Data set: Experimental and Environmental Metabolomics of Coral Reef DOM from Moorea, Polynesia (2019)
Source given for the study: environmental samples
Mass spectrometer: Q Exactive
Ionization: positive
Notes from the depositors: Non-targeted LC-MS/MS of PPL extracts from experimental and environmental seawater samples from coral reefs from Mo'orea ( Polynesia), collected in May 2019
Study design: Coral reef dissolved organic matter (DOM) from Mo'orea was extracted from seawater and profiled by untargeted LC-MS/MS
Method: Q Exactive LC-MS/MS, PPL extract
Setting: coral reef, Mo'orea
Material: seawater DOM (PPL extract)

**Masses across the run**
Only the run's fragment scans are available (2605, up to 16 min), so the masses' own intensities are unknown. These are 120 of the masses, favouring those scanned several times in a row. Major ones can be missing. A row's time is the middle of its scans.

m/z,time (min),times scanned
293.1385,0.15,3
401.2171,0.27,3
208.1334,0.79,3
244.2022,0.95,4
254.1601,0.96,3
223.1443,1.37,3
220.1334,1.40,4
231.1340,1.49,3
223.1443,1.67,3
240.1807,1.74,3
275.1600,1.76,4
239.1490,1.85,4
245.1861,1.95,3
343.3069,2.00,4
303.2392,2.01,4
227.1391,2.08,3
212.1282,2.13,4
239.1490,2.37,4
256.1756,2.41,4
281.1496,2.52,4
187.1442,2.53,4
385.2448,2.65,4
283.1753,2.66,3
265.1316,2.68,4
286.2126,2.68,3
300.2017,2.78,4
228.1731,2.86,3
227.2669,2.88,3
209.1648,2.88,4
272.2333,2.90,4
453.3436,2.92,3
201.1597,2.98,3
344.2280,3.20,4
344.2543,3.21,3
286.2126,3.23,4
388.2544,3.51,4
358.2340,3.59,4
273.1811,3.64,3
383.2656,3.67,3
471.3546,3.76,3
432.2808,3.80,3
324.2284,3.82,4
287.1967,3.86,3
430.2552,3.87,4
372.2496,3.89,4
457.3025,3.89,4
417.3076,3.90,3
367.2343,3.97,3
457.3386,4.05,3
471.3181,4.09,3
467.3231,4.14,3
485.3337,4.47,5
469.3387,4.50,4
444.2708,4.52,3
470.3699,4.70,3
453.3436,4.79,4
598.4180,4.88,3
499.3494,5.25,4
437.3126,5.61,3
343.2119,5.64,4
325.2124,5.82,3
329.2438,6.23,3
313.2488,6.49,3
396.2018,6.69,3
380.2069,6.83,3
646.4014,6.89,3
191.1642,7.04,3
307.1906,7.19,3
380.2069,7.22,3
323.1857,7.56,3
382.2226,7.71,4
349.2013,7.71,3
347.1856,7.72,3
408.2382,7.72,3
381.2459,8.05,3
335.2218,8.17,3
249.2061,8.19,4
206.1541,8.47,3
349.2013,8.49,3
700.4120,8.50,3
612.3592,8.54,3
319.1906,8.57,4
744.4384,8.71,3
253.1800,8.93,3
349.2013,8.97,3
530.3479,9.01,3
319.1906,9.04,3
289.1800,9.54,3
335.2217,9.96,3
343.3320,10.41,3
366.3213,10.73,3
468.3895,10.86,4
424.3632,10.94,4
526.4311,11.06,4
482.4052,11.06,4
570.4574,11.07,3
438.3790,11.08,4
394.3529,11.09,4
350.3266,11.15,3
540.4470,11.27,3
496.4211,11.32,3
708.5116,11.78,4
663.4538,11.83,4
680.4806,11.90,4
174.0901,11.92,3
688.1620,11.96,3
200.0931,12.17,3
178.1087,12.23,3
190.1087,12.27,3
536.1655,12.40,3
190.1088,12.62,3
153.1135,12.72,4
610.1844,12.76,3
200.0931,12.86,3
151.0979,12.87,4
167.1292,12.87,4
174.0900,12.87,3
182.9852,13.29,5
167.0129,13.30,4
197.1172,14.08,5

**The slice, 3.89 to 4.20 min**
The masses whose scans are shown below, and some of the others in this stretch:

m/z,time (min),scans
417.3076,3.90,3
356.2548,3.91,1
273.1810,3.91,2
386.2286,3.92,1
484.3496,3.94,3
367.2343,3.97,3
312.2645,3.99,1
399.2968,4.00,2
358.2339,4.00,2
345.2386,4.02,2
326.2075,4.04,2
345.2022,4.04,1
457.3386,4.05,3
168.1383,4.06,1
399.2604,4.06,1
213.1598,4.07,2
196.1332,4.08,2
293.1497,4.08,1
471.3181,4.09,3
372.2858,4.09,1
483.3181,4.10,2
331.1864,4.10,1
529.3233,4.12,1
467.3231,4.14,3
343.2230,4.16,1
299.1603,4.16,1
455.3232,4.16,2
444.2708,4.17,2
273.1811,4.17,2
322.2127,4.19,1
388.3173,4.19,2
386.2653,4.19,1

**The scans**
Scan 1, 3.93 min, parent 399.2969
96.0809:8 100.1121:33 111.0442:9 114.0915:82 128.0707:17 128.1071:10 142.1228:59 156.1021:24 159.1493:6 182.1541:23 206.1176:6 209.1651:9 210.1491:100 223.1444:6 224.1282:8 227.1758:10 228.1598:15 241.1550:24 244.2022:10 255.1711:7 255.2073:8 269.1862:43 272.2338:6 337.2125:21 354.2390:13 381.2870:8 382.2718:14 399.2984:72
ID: C20H39N4O4+; most likely C20H38N4O4 as [M+H]+. No structure assigned.
Annotated peaks: 399.2984 = C20H39N4O4+ precursor; 381.2870 = C20H37N4O3+ (H2O lost); 354.2390 = C18H32N3O4+ (C2H7N lost); 272.2338 = C14H30N3O2+; 269.1862 = C14H25N2O3+; 255.2073 = C14H27N2O2+; 255.1711 = C13H23N2O3+; 244.2022 = C12H26N3O2+; 241.1550 = C12H21N2O3+; 228.1598 = C12H22NO3+; 227.1758 = C12H23N2O2+; 224.1282 = C12H18NO3+; 223.1444 = C12H19N2O2+; 210.1491 = C12H20NO2+; 209.1651 = C12H21N2O+; 206.1176 = C12H16NO2+; 182.1541 = C11H20NO+; 159.1493 = C8H19N2O+; 156.1021 = C8H14NO2+; 142.1228 = C8H16NO+; 128.1071 = C7H14NO+; 128.0707 = C6H10NO2+; 114.0915 = C6H12NO+; 111.0442 = C6H7O2+; 100.1121 = C6H14N+; 96.0809 = C6H10N+

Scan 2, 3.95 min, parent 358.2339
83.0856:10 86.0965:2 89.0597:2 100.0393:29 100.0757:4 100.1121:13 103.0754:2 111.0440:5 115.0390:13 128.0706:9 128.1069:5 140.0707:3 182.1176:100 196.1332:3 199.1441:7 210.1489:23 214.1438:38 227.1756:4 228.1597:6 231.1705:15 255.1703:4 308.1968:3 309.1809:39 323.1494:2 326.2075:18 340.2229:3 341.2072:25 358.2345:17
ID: C17H32N3O5+; most likely C17H31N3O5 as [M+H]+. No structure assigned.
Annotated peaks: 358.2345 = C17H32N3O5+ precursor; 341.2072 = C17H29N2O5+ (NH3 lost); 326.2075 = C16H28N3O4+ (CH4O lost); 309.1809 = C16H25N2O4+; 231.1705 = C11H23N2O3+; 228.1597 = C12H22NO3+; 214.1438 = C11H20NO3+; 210.1489 = C12H20NO2+; 199.1441 = C10H19N2O2+; 182.1176 = C10H16NO2+; 128.1069 = C7H14NO+; 128.0706 = C6H10NO2+; 115.0390 = C5H7O3+; 111.0440 = C6H7O2+; 100.1121 = C6H14N+; 100.0757 = C5H10NO+; 100.0393 = C4H6NO2+; 83.0856 = C6H11+

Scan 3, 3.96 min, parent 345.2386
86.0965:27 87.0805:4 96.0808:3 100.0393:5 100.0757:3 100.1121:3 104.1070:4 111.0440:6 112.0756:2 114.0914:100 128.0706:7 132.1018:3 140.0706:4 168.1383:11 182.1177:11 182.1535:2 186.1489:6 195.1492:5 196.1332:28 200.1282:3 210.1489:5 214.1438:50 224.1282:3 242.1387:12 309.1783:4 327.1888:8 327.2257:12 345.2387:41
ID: C17H33N2O5+; most likely C17H32N2O5 as [M+H]+. No structure assigned.
Annotated peaks: 345.2387 = C17H33N2O5+ precursor; 242.1387 = C12H20NO4+; 214.1438 = C11H20NO3+; 210.1489 = C12H20NO2+; 196.1332 = C11H18NO2+; 195.1492 = C11H19N2O+; 186.1489 = C10H20NO2+; 182.1177 = C10H16NO2+; 168.1383 = C10H18NO+; 128.0706 = C6H10NO2+; 114.0914 = C6H12NO+; 111.0440 = C6H7O2+; 100.0393 = C4H6NO2+; 86.0965 = C5H12N+

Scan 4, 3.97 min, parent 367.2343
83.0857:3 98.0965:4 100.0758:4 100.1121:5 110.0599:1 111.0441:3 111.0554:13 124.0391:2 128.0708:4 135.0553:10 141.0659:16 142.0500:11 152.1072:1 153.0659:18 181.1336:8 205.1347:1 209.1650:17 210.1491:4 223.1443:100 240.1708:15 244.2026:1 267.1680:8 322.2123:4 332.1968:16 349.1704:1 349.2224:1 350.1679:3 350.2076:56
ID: C18H31N4O4+; most likely C18H30N4O4 as [M+H]+. No structure assigned.
Annotated peaks: 350.2076 = C18H28N3O4+ (NH3 lost); 332.1968 = C18H26N3O3+ (H2O + NH3 lost); 322.2123 = C17H28N3O3+ (CH3NO lost); 240.1708 = C12H22N3O2+; 223.1443 = C12H19N2O2+; 209.1650 = C12H21N2O+; 181.1336 = C10H17N2O+; 153.0659 = C7H9N2O2+; 142.0500 = C6H8NO3+; 141.0659 = C6H9N2O2+; 135.0553 = C7H7N2O+; 111.0554 = C5H7N2O+; 100.1121 = C6H14N+; 98.0965 = C6H12N+

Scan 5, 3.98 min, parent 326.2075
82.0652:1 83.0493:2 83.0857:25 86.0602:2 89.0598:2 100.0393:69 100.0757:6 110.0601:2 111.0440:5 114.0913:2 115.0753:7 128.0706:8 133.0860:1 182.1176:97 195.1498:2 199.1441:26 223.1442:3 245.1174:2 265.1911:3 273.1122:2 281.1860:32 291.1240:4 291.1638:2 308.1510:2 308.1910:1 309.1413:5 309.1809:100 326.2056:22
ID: Composition C16H28N3O4+; not identified further. Class: Carboxylic acids and derivatives.
Annotated peaks: 326.2056 = C16H28N3O4+ precursor; 309.1809 = C16H25N2O4+ (NH3 lost); 281.1860 = C15H25N2O3+ (CH3NO lost); 199.1441 = C10H19N2O2+; 182.1176 = C10H16NO2+; 128.0706 = C6H10NO2+; 115.0753 = C6H11O2+; 111.0440 = C6H7O2+; 100.0757 = C5H10NO+; 100.0393 = C4H6NO2+; 83.0857 = C6H11+

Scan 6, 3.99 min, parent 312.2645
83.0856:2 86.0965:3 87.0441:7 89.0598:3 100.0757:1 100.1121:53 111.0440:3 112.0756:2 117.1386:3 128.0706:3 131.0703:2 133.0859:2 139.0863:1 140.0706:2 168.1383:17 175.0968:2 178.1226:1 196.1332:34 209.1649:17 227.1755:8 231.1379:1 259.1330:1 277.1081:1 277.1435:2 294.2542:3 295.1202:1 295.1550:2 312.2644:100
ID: Tentative composition C17H34N3O2+.
Annotated peaks: 312.2644 = C17H34N3O2+ precursor; 294.2542 = C17H32N3O+ (H2O lost); 227.1755 = C12H23N2O2+ (C5H11N lost); 209.1649 = C12H21N2O+; 196.1332 = C11H18NO2+; 168.1383 = C10H18NO+; 140.0706 = C7H10NO2+; 128.0706 = C6H10NO2+; 117.1386 = C6H17N2+; 112.0756 = C6H10NO+; 111.0440 = C6H7O2+; 100.1121 = C6H14N+; 87.0441 = C4H7O2+; 86.0965 = C5H12N+; 83.0856 = C6H11+

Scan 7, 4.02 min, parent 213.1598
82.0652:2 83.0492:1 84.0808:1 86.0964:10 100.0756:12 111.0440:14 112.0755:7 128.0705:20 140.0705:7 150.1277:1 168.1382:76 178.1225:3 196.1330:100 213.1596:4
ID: Composition C11H21N2O2+; not identified further.
Annotated peaks: 213.1596 = C11H21N2O2+ precursor; 196.1330 = C11H18NO2+ (NH3 lost); 168.1382 = C10H18NO+ (CH3NO lost); 140.0705 = C7H10NO2+ (C4H11N lost); 128.0705 = C6H10NO2+ (C5H11N lost); 112.0755 = C6H10NO+; 111.0440 = C6H7O2+; 100.0756 = C5H10NO+; 86.0964 = C5H12N+

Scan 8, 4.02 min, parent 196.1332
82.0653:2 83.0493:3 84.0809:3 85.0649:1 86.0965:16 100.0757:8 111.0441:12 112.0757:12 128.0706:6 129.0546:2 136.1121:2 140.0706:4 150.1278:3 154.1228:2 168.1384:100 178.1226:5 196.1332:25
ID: Composition C11H18NO2+; not identified further.
Annotated peaks: 196.1332 = C11H18NO2+ precursor; 178.1226 = C11H16NO+ (H2O lost); 168.1384 = C10H18NO+ (CO lost); 140.0706 = C7H10NO2+ (C4H8 lost); 128.0706 = C6H10NO2+ (C5H8 lost); 112.0757 = C6H10NO+ (C5H8O lost); 111.0441 = C6H7O2+ (C5H11N lost); 100.0757 = C5H10NO+ (C6H8O lost); 86.0965 = C5H12N+

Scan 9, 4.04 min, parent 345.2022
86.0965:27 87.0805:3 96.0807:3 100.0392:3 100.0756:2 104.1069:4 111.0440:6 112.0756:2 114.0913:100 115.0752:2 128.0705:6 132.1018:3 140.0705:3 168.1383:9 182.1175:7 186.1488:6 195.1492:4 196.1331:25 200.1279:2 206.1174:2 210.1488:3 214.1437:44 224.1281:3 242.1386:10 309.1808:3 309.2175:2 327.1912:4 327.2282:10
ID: C16H29N2O6+; most likely C16H28N2O6 as [M+H]+. No structure assigned.
Annotated peaks: 327.1912 = C16H27N2O5+ (H2O lost); 242.1386 = C12H20NO4+; 214.1437 = C11H20NO3+; 196.1331 = C11H18NO2+; 195.1492 = C11H19N2O+; 186.1488 = C10H20NO2+; 182.1175 = C10H16NO2+; 168.1383 = C10H18NO+; 128.0705 = C6H10NO2+; 114.0913 = C6H12NO+; 111.0440 = C6H7O2+; 86.0965 = C5H12N+

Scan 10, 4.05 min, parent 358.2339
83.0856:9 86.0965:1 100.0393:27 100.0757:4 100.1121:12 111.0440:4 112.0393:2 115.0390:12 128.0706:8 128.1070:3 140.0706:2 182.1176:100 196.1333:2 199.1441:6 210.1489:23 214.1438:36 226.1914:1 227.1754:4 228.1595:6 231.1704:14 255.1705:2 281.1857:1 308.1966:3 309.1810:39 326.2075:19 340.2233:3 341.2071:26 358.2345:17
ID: C17H32N3O5+; most likely C17H31N3O5 as [M+H]+. No structure assigned.
Annotated peaks: 358.2345 = C17H32N3O5+ precursor; 341.2071 = C17H29N2O5+ (NH3 lost); 326.2075 = C16H28N3O4+ (CH4O lost); 309.1810 = C16H25N2O4+; 231.1704 = C11H23N2O3+; 228.1595 = C12H22NO3+; 214.1438 = C11H20NO3+; 210.1489 = C12H20NO2+; 199.1441 = C10H19N2O2+; 182.1176 = C10H16NO2+; 128.0706 = C6H10NO2+; 115.0390 = C5H7O3+; 111.0440 = C6H7O2+; 100.1121 = C6H14N+; 100.0393 = C4H6NO2+; 83.0856 = C6H11+

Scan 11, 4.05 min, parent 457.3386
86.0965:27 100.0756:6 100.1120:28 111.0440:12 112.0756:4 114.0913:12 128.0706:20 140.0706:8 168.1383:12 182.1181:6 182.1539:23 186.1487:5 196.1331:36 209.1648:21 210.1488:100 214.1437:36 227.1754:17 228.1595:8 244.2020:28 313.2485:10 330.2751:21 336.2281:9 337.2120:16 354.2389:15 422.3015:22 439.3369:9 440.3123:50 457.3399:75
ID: C23H45N4O5+; most likely C23H44N4O5 as [M+H]+. No structure assigned.
Annotated peaks: 457.3399 = C23H45N4O5+ precursor; 440.3123 = C23H42N3O5+ (NH3 lost); 422.3015 = C23H40N3O4+ (H2O + NH3 lost); 354.2389 = C18H32N3O4+; 330.2751 = C17H36N3O3+; 313.2485 = C17H33N2O3+; 244.2020 = C12H26N3O2+; 228.1595 = C12H22NO3+; 227.1754 = C12H23N2O2+; 214.1437 = C11H20NO3+; 210.1488 = C12H20NO2+; 209.1648 = C12H21N2O+; 196.1331 = C11H18NO2+; 186.1487 = C10H20NO2+; 182.1539 = C11H20NO+; 182.1181 = C10H16NO2+; 168.1383 = C10H18NO+; 140.0706 = C7H10NO2+; 128.0706 = C6H10NO2+; 114.0913 = C6H12NO+; 111.0440 = C6H7O2+; 100.1120 = C6H14N+; 100.0756 = C5H10NO+; 86.0965 = C5H12N+

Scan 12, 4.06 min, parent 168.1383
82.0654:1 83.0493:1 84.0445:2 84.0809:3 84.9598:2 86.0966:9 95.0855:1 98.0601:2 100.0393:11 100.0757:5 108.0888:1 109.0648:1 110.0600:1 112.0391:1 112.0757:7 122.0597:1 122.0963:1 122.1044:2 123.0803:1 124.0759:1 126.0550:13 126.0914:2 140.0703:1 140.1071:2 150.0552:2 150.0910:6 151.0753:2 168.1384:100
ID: C10H18NO+; most likely C10H17NO as [M+H]+. No structure assigned.

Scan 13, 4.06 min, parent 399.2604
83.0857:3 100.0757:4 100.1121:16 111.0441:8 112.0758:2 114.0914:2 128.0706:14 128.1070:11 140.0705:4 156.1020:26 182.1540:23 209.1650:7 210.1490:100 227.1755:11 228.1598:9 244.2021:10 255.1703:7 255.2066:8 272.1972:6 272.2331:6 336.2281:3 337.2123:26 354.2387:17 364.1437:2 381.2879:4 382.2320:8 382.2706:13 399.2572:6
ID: C19H35N4O5+; most likely C19H34N4O5 as [M+H]+. No structure assigned.
Annotated peaks: 399.2572 = C19H35N4O5+ precursor; 354.2387 = C18H32N3O4+ (CH3NO lost); 337.2123 = C18H29N2O4+ (CH6N2O lost); 272.2331 = C14H30N3O2+; 272.1972 = C13H26N3O3+; 255.2066 = C14H27N2O2+; 255.1703 = C13H23N2O3+; 244.2021 = C12H26N3O2+; 228.1598 = C12H22NO3+; 227.1755 = C12H23N2O2+; 210.1490 = C12H20NO2+; 209.1650 = C12H21N2O+; 182.1540 = C11H20NO+; 156.1020 = C8H14NO2+; 140.0705 = C7H10NO2+; 128.1070 = C7H14NO+; 128.0706 = C6H10NO2+; 111.0441 = C6H7O2+; 100.1121 = C6H14N+; 100.0757 = C5H10NO+

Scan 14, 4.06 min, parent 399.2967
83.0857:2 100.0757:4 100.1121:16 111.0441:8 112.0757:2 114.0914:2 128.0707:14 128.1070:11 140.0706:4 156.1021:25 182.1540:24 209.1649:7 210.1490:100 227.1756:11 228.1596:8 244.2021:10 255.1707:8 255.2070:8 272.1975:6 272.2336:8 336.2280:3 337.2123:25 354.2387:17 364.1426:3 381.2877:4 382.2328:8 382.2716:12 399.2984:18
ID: C20H39N4O4+; most likely C20H38N4O4 as [M+H]+. No structure assigned.
Annotated peaks: 399.2984 = C20H39N4O4+ precursor; 354.2387 = C18H32N3O4+ (C2H7N lost); 272.2336 = C14H30N3O2+; 272.1975 = C13H26N3O3+; 255.2070 = C14H27N2O2+; 255.1707 = C13H23N2O3+; 244.2021 = C12H26N3O2+; 228.1596 = C12H22NO3+; 227.1756 = C12H23N2O2+; 210.1490 = C12H20NO2+; 209.1649 = C12H21N2O+; 182.1540 = C11H20NO+; 156.1021 = C8H14NO2+; 140.0706 = C7H10NO2+; 128.1070 = C7H14NO+; 128.0707 = C6H10NO2+; 111.0441 = C6H7O2+; 100.1121 = C6H14N+; 100.0757 = C5H10NO+

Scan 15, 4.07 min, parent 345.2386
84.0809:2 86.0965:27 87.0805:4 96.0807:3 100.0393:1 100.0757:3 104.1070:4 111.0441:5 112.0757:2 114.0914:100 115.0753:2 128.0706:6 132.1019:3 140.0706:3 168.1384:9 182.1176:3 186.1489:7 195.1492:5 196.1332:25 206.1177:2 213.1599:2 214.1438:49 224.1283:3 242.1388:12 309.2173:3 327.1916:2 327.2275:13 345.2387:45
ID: C17H33N2O5+; most likely C17H32N2O5 as [M+H]+. No structure assigned.
Annotated peaks: 345.2387 = C17H33N2O5+ precursor; 327.2275 = C17H31N2O4+ (H2O lost); 242.1388 = C12H20NO4+; 214.1438 = C11H20NO3+; 196.1332 = C11H18NO2+; 195.1492 = C11H19N2O+; 186.1489 = C10H20NO2+; 168.1384 = C10H18NO+; 128.0706 = C6H10NO2+; 114.0914 = C6H12NO+; 111.0441 = C6H7O2+; 86.0965 = C5H12N+

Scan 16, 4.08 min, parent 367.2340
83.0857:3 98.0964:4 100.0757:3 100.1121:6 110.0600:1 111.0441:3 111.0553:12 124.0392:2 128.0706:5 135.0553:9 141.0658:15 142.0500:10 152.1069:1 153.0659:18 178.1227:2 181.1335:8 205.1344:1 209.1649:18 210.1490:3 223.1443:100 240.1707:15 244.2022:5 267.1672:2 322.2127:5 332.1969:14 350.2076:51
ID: C18H31N4O4+; most likely C18H30N4O4 as [M+H]+. No structure assigned.
Annotated peaks: 350.2076 = C18H28N3O4+ (NH3 lost); 332.1969 = C18H26N3O3+ (H2O + NH3 lost); 322.2127 = C17H28N3O3+ (CH3NO lost); 244.2022 = C12H26N3O2+; 240.1707 = C12H22N3O2+; 223.1443 = C12H19N2O2+; 209.1649 = C12H21N2O+; 181.1335 = C10H17N2O+; 153.0659 = C7H9N2O2+; 142.0500 = C6H8NO3+; 141.0658 = C6H9N2O2+; 135.0553 = C7H7N2O+; 128.0706 = C6H10NO2+; 111.0553 = C5H7N2O+; 100.1121 = C6H14N+; 98.0964 = C6H12N+

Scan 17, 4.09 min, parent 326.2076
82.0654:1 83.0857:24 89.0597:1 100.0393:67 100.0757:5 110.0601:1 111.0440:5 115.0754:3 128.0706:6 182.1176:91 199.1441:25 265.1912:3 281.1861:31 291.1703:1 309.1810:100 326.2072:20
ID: Composition C16H28N3O4+; not identified further.
Annotated peaks: 326.2072 = C16H28N3O4+ precursor; 309.1810 = C16H25N2O4+ (NH3 lost); 281.1861 = C15H25N2O3+ (CH3NO lost); 199.1441 = C10H19N2O2+; 182.1176 = C10H16NO2+; 128.0706 = C6H10NO2+; 111.0440 = C6H7O2+; 100.0757 = C5H10NO+; 100.0393 = C4H6NO2+; 83.0857 = C6H11+

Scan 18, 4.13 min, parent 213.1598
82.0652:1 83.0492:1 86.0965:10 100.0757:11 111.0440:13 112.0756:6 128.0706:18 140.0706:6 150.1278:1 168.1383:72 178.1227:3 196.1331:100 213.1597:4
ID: Composition C11H21N2O2+; not identified further.
Annotated peaks: 213.1597 = C11H21N2O2+ precursor; 196.1331 = C11H18NO2+ (NH3 lost); 168.1383 = C10H18NO+ (CH3NO lost); 140.0706 = C7H10NO2+ (C4H11N lost); 128.0706 = C6H10NO2+ (C5H11N lost); 112.0756 = C6H10NO+; 111.0440 = C6H7O2+; 100.0757 = C5H10NO+; 86.0965 = C5H12N+

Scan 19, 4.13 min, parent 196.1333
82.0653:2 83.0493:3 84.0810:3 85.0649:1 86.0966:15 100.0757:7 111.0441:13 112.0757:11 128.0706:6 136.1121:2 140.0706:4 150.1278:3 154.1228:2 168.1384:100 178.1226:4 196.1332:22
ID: Composition C11H18NO2+; not identified further.
Annotated peaks: 196.1332 = C11H18NO2+ precursor; 168.1384 = C10H18NO+ (CO lost); 140.0706 = C7H10NO2+ (C4H8 lost); 128.0706 = C6H10NO2+ (C5H8 lost); 112.0757 = C6H10NO+ (C5H8O lost); 111.0441 = C6H7O2+ (C5H11N lost); 100.0757 = C5H10NO+ (C6H8O lost); 86.0966 = C5H12N+

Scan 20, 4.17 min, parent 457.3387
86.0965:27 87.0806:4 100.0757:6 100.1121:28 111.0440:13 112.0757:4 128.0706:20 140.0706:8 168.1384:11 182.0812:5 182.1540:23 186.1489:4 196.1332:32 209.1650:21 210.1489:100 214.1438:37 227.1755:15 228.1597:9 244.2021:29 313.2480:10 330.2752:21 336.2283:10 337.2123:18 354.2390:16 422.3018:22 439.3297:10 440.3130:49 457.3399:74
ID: C23H45N4O5+; most likely C23H44N4O5 as [M+H]+. No structure assigned.
Annotated peaks: 457.3399 = C23H45N4O5+ precursor; 440.3130 = C23H42N3O5+ (NH3 lost); 422.3018 = C23H40N3O4+ (H2O + NH3 lost); 354.2390 = C18H32N3O4+; 330.2752 = C17H36N3O3+; 313.2480 = C17H33N2O3+; 244.2021 = C12H26N3O2+; 228.1597 = C12H22NO3+; 227.1755 = C12H23N2O2+; 214.1438 = C11H20NO3+; 210.1489 = C12H20NO2+; 209.1650 = C12H21N2O+; 196.1332 = C11H18NO2+; 186.1489 = C10H20NO2+; 182.1540 = C11H20NO+; 182.0812 = C9H12NO3+; 168.1384 = C10H18NO+; 140.0706 = C7H10NO2+; 128.0706 = C6H10NO2+; 112.0757 = C6H10NO+; 111.0440 = C6H7O2+; 100.1121 = C6H14N+; 100.0757 = C5H10NO+; 86.0965 = C5H12N+

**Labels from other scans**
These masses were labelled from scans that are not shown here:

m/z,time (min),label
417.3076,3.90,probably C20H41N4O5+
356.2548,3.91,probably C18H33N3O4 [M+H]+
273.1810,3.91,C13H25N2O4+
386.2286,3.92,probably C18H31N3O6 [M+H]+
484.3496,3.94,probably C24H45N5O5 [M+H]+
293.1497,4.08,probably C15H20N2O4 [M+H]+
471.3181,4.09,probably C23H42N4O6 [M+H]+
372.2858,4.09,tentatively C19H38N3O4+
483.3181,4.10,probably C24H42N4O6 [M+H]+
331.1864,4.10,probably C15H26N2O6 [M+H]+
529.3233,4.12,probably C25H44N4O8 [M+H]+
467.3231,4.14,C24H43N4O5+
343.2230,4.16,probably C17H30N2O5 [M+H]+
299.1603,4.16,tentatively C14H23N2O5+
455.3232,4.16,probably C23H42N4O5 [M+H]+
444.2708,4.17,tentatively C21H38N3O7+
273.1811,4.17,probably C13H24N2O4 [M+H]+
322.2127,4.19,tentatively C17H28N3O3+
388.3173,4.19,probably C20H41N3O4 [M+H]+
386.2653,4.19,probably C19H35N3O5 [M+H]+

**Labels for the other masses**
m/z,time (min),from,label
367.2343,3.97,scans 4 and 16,probably C18H30N4O4 [M+H]+
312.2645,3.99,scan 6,tentatively C17H34N3O2+
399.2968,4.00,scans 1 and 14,probably C20H38N4O4 [M+H]+
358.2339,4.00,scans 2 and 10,probably C17H31N3O5 [M+H]+
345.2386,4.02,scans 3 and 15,probably C17H32N2O5 [M+H]+
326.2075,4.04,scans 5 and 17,C16H28N3O4+
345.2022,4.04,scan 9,probably C16H28N2O6 [M+H]+
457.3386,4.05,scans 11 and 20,probably C23H44N4O5 [M+H]+
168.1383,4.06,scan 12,probably C10H17NO [M+H]+
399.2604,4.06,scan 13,probably C19H34N4O5 [M+H]+
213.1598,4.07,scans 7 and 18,C11H21N2O2+
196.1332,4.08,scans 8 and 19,C11H18NO2+